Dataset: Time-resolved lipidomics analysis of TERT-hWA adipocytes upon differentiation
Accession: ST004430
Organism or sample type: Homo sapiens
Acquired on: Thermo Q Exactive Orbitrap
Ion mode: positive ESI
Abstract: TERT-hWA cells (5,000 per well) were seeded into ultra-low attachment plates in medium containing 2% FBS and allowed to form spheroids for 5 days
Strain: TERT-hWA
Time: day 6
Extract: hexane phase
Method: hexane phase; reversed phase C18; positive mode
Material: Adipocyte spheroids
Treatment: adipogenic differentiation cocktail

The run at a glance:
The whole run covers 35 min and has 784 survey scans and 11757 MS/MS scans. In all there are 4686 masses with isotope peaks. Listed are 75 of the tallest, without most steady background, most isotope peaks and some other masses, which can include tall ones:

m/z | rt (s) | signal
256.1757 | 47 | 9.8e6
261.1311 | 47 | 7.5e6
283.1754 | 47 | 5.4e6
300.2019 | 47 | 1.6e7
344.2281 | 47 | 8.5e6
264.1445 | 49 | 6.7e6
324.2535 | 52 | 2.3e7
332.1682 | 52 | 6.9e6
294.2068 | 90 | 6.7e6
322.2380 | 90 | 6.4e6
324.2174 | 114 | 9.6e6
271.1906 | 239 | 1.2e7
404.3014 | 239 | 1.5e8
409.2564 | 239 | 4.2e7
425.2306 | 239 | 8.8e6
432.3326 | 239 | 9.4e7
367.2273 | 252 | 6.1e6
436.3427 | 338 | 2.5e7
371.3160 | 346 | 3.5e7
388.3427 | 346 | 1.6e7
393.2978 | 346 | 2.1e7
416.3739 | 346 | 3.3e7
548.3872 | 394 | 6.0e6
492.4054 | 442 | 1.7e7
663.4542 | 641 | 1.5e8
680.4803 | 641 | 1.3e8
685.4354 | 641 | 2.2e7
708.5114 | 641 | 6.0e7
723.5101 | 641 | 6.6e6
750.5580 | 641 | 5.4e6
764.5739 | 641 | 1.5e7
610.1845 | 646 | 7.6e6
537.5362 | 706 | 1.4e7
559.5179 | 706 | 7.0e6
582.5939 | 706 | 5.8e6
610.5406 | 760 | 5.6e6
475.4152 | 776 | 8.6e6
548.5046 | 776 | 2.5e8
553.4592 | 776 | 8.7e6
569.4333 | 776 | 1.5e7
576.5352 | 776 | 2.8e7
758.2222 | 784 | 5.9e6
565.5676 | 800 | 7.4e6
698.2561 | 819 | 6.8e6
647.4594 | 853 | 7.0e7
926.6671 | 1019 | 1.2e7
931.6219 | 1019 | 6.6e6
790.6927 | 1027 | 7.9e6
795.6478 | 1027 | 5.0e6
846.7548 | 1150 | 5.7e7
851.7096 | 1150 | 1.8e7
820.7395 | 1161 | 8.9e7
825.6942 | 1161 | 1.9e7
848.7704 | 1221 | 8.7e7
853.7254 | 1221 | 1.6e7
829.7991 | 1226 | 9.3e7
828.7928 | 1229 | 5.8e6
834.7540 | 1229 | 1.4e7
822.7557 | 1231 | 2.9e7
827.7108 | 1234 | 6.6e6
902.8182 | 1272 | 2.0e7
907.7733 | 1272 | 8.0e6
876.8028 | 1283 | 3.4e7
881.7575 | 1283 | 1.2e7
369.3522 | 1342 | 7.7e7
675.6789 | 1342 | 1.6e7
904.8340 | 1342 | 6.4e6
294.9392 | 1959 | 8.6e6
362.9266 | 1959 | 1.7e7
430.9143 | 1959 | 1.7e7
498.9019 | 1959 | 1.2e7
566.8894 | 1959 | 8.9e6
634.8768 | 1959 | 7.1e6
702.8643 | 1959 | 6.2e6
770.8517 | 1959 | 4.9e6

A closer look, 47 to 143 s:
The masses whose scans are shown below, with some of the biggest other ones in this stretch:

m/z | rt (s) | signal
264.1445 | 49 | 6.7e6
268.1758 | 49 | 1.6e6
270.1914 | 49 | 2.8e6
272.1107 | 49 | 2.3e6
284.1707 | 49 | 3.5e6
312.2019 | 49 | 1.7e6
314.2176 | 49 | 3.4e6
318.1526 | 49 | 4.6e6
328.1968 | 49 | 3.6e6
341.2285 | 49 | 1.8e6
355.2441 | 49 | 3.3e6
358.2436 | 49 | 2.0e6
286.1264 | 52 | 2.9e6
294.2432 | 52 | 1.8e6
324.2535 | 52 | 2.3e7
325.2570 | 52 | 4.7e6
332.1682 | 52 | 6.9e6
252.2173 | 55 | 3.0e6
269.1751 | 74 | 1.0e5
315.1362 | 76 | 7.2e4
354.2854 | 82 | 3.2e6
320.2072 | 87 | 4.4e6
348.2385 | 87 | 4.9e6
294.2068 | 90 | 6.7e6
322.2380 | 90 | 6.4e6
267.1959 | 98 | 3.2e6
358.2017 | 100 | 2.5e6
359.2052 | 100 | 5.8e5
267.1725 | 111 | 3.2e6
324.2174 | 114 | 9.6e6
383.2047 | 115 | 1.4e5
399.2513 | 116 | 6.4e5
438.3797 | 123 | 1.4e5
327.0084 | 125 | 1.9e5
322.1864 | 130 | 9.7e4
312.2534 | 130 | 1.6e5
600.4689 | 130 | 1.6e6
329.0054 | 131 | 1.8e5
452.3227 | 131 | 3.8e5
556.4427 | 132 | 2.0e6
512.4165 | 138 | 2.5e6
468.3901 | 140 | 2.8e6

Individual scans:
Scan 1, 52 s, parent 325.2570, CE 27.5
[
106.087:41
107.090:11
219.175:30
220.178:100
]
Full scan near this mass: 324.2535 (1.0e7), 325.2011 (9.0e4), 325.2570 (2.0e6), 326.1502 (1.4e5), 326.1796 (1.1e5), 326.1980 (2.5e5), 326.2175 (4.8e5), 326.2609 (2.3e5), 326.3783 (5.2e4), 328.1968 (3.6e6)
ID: The ion is C19H34NO3+. What was isolated is the M+1 isotope of that ion.

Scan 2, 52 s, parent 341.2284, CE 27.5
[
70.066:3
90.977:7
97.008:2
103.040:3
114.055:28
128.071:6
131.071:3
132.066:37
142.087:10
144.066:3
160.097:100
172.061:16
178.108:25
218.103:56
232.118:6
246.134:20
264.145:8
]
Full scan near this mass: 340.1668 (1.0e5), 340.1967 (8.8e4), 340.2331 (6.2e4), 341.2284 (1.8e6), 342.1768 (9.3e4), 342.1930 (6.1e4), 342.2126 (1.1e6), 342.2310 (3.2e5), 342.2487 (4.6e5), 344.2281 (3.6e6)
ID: The ion is C14H33N2O7+. Another ion of the same compound would help confirm this.

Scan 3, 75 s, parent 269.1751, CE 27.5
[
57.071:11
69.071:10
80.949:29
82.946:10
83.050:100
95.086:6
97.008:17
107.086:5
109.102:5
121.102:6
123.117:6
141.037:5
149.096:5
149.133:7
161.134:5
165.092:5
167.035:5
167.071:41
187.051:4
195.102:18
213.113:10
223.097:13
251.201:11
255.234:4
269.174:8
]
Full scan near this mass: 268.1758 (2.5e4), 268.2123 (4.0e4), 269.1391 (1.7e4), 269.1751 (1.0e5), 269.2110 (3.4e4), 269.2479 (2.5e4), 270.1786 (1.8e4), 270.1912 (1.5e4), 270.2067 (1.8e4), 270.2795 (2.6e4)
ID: The ion is C15H25O4+.

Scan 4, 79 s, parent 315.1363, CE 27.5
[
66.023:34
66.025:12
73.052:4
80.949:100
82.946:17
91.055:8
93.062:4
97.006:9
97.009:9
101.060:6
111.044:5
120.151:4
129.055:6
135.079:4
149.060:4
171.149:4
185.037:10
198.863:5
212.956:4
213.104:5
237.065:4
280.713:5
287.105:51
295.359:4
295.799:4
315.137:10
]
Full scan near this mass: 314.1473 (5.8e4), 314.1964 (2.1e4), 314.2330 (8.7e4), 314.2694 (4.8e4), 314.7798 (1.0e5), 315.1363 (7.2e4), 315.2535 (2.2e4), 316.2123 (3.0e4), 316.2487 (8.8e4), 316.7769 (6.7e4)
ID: Losses from the precursor: C2H4 to 287.105. The ion is C17H24KO3+. Another ion of the same compound would help confirm this. Some main peaks are unassigned, so the spectrum may be mixed. The spectrum may be mixed.

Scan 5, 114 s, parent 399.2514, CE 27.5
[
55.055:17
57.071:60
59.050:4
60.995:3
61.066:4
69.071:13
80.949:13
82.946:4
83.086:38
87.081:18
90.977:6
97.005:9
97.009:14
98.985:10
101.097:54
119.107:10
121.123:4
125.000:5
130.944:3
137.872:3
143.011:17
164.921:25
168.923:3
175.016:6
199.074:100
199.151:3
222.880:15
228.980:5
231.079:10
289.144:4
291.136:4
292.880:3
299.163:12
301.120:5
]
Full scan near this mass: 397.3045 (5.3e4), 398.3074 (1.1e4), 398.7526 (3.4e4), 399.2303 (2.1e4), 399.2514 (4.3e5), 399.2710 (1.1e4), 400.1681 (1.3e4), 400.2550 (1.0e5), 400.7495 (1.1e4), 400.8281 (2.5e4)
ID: Likely Tri(butoxyethyl)phosphate, CCCCOCCOP(=O)(OCCOCCCC)OCCOCCCC (C18H39O7P, [M+H]+). Class: Organic phosphoric acids and derivatives.
Chance of each structure for C18H39O7P [M+H]+:
- Tri(butoxyethyl)phosphate, CCCCOCCOP(=O)(OCCOCCCC)OCCOCCCC: 81%
- not listed: 19%

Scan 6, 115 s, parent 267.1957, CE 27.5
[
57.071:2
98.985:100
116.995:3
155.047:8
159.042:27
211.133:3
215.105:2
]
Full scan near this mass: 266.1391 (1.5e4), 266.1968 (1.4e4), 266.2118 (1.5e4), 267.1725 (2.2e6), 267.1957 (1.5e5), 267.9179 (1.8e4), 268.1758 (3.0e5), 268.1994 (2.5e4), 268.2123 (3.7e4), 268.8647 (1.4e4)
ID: The ion is C16H27O3+. A better scan would help confirm this. Some main peaks are unassigned, so the spectrum may be mixed. The spectrum may be mixed.

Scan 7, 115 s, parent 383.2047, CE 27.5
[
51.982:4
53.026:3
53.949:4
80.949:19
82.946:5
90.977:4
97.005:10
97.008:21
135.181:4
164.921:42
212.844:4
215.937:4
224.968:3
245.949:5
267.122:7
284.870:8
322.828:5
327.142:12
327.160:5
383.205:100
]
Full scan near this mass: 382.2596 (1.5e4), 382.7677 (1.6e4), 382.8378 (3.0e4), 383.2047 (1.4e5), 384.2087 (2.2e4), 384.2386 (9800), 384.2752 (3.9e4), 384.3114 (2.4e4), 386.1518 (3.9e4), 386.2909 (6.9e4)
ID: The ion is C18H32NaO7+. A better scan would help confirm this.

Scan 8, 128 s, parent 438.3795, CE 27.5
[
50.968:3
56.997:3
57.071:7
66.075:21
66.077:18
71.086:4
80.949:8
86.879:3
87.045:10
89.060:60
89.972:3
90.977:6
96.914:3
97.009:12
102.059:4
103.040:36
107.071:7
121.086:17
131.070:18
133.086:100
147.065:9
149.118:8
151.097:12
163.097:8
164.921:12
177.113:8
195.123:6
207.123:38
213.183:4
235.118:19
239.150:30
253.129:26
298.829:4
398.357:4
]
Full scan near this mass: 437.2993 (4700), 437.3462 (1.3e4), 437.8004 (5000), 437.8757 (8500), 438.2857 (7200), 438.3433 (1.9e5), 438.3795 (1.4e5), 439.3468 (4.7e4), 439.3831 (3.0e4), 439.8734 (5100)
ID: Ion formula probably C23H52NO6+. The spectrum may be mixed.

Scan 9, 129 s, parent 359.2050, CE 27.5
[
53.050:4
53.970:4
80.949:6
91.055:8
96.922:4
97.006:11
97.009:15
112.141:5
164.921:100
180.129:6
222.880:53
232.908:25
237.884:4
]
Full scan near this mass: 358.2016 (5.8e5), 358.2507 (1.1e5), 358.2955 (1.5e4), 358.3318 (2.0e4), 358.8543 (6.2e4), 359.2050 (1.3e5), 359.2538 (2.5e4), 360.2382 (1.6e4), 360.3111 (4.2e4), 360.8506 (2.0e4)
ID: The ion is C21H28NO4+. What was isolated is the M+1 isotope of that ion.

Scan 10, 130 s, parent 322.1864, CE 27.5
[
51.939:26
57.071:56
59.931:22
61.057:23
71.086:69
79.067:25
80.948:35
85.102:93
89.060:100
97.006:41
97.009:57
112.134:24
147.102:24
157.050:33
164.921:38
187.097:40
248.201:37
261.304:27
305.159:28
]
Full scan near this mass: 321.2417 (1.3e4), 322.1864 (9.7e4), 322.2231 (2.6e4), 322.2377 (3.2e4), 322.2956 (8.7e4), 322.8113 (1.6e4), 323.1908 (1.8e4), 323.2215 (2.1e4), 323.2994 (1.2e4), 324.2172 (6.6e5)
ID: Ion formula probably C14H28NO7+. The call may need more than this one scan. The spectrum may be mixed.

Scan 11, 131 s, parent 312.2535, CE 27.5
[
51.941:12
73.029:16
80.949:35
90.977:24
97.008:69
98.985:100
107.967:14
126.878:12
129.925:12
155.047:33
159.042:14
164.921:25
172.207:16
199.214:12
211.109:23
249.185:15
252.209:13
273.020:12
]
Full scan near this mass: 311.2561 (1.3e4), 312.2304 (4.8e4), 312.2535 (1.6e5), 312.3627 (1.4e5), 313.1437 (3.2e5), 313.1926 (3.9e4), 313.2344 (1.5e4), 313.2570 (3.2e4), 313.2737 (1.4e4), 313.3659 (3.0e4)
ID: Low-mass fragments fit 172.207 C11H26N+, 73.029 C3H5O2+. The spectrum may be mixed.

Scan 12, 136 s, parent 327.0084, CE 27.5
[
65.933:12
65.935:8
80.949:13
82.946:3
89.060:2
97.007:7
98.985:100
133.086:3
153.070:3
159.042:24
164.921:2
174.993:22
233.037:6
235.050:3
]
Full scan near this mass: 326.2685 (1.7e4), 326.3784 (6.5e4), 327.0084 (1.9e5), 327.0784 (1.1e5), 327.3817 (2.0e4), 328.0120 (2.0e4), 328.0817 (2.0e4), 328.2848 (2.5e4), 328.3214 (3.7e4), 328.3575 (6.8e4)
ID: Ion formula probably C9H19Cl3O4P+. The spectrum may be mixed.

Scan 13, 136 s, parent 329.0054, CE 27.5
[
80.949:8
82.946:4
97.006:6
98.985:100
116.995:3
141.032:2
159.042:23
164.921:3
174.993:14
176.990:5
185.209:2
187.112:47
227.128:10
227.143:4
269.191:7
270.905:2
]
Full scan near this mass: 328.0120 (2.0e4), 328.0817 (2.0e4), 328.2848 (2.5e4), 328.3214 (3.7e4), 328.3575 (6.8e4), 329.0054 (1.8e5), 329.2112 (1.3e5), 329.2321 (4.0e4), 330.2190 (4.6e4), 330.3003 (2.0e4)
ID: Ion formula probably C9H19Cl3O4P+. What was isolated is the M+2 isotope of that ion. The spectrum may be mixed.

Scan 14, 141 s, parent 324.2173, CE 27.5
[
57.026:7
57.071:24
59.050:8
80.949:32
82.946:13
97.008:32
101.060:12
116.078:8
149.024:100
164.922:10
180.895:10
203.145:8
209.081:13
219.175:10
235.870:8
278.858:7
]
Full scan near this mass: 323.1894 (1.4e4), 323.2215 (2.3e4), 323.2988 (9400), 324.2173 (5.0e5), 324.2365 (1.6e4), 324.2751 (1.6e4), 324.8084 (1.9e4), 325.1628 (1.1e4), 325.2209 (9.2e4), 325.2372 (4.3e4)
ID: Ion C18H30NO4+, likely [M+NH4]+ of C18H26O4; structure open. Class: Benzene and substituted derivatives. A better scan would help confirm this.

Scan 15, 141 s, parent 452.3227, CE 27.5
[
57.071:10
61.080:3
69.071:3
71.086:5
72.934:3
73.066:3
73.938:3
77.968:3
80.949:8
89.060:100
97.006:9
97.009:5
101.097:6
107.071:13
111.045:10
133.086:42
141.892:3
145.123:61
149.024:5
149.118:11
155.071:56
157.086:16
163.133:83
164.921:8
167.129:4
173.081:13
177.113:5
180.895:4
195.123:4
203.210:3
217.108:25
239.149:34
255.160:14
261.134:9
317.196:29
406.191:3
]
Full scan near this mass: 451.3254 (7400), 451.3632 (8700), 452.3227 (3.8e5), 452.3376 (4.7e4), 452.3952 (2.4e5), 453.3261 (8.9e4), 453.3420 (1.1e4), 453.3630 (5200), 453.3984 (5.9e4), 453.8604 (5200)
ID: Likely Bis[2-(2-butoxyethoxy)ethyl] hexandioate, CCCCOCCOCCOC(=O)CCCCC(=O)OCCOCCOCCCC (C22H42O8, [M+NH4]+).
Chance of each structure for C22H42O8 [M+NH4]+:
- Bis[2-(2-butoxyethoxy)ethyl] hexandioate, CCCCOCCOCCOC(=O)CCCCC(=O)OCCOCCOCCCC: 72%
- not listed: 28%

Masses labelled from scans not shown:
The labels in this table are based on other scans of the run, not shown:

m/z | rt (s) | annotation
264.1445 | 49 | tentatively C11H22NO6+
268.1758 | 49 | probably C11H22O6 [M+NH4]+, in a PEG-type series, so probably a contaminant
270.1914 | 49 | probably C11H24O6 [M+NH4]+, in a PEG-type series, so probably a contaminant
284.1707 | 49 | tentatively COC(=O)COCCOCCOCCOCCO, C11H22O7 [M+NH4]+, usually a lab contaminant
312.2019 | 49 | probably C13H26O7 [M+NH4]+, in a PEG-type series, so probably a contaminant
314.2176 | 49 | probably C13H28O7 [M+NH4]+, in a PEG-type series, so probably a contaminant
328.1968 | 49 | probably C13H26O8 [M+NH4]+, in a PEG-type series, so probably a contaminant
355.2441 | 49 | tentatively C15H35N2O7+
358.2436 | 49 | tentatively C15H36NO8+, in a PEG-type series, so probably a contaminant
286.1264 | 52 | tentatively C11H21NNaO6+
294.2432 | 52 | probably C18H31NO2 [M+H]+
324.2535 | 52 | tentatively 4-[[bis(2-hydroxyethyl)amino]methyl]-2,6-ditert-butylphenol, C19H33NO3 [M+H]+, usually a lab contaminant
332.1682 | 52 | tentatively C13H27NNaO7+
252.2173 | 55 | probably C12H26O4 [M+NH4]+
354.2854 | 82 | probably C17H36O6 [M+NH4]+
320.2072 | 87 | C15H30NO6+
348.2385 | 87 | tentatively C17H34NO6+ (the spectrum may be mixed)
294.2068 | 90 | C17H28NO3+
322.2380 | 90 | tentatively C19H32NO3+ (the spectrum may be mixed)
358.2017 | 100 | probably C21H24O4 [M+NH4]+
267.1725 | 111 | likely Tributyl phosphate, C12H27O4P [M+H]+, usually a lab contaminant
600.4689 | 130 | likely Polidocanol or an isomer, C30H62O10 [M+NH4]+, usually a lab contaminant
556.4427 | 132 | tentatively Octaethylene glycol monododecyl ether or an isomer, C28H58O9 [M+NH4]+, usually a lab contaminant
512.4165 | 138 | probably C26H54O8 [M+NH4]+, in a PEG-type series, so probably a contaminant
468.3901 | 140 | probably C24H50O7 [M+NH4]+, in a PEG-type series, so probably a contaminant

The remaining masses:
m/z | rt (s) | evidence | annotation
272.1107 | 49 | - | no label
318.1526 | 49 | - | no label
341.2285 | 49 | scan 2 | probably C14H33N2O7+
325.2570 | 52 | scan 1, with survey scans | probably an isotope peak of 324.2535
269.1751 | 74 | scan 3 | C15H25O4+
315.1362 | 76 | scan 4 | probably C17H24KO3+ (the spectrum may be mixed)
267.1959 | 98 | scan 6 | probably C16H27O3+ (the spectrum may be mixed)
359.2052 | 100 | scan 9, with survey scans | probably an isotope peak of 358.2017
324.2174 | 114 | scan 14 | probably C18H26O4 [M+NH4]+
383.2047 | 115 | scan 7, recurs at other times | probably C18H32NaO7+ (perhaps background, or a peak's tail)
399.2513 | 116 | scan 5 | likely Tri(butoxyethyl)phosphate, C18H39O7P [M+H]+, usually a lab contaminant
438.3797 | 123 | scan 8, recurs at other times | tentatively C23H52NO6+ (the spectrum may be mixed) (perhaps background, or a peak's tail)
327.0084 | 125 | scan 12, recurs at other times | tentatively C9H19Cl3O4P+ (the spectrum may be mixed) (perhaps background, or a peak's tail)
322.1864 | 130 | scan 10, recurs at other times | tentatively C14H28NO7+ (the spectrum may be mixed) (perhaps background, or a peak's tail)
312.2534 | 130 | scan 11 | no label
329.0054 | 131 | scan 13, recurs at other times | perhaps an isotope peak of C9H19Cl3O4P+ (perhaps background, or a peak's tail)
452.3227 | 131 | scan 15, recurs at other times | likely Bis[2-(2-butoxyethoxy)ethyl] hexandioate, C22H42O8 [M+NH4]+, usually a lab contaminant (perhaps background, or a peak's tail)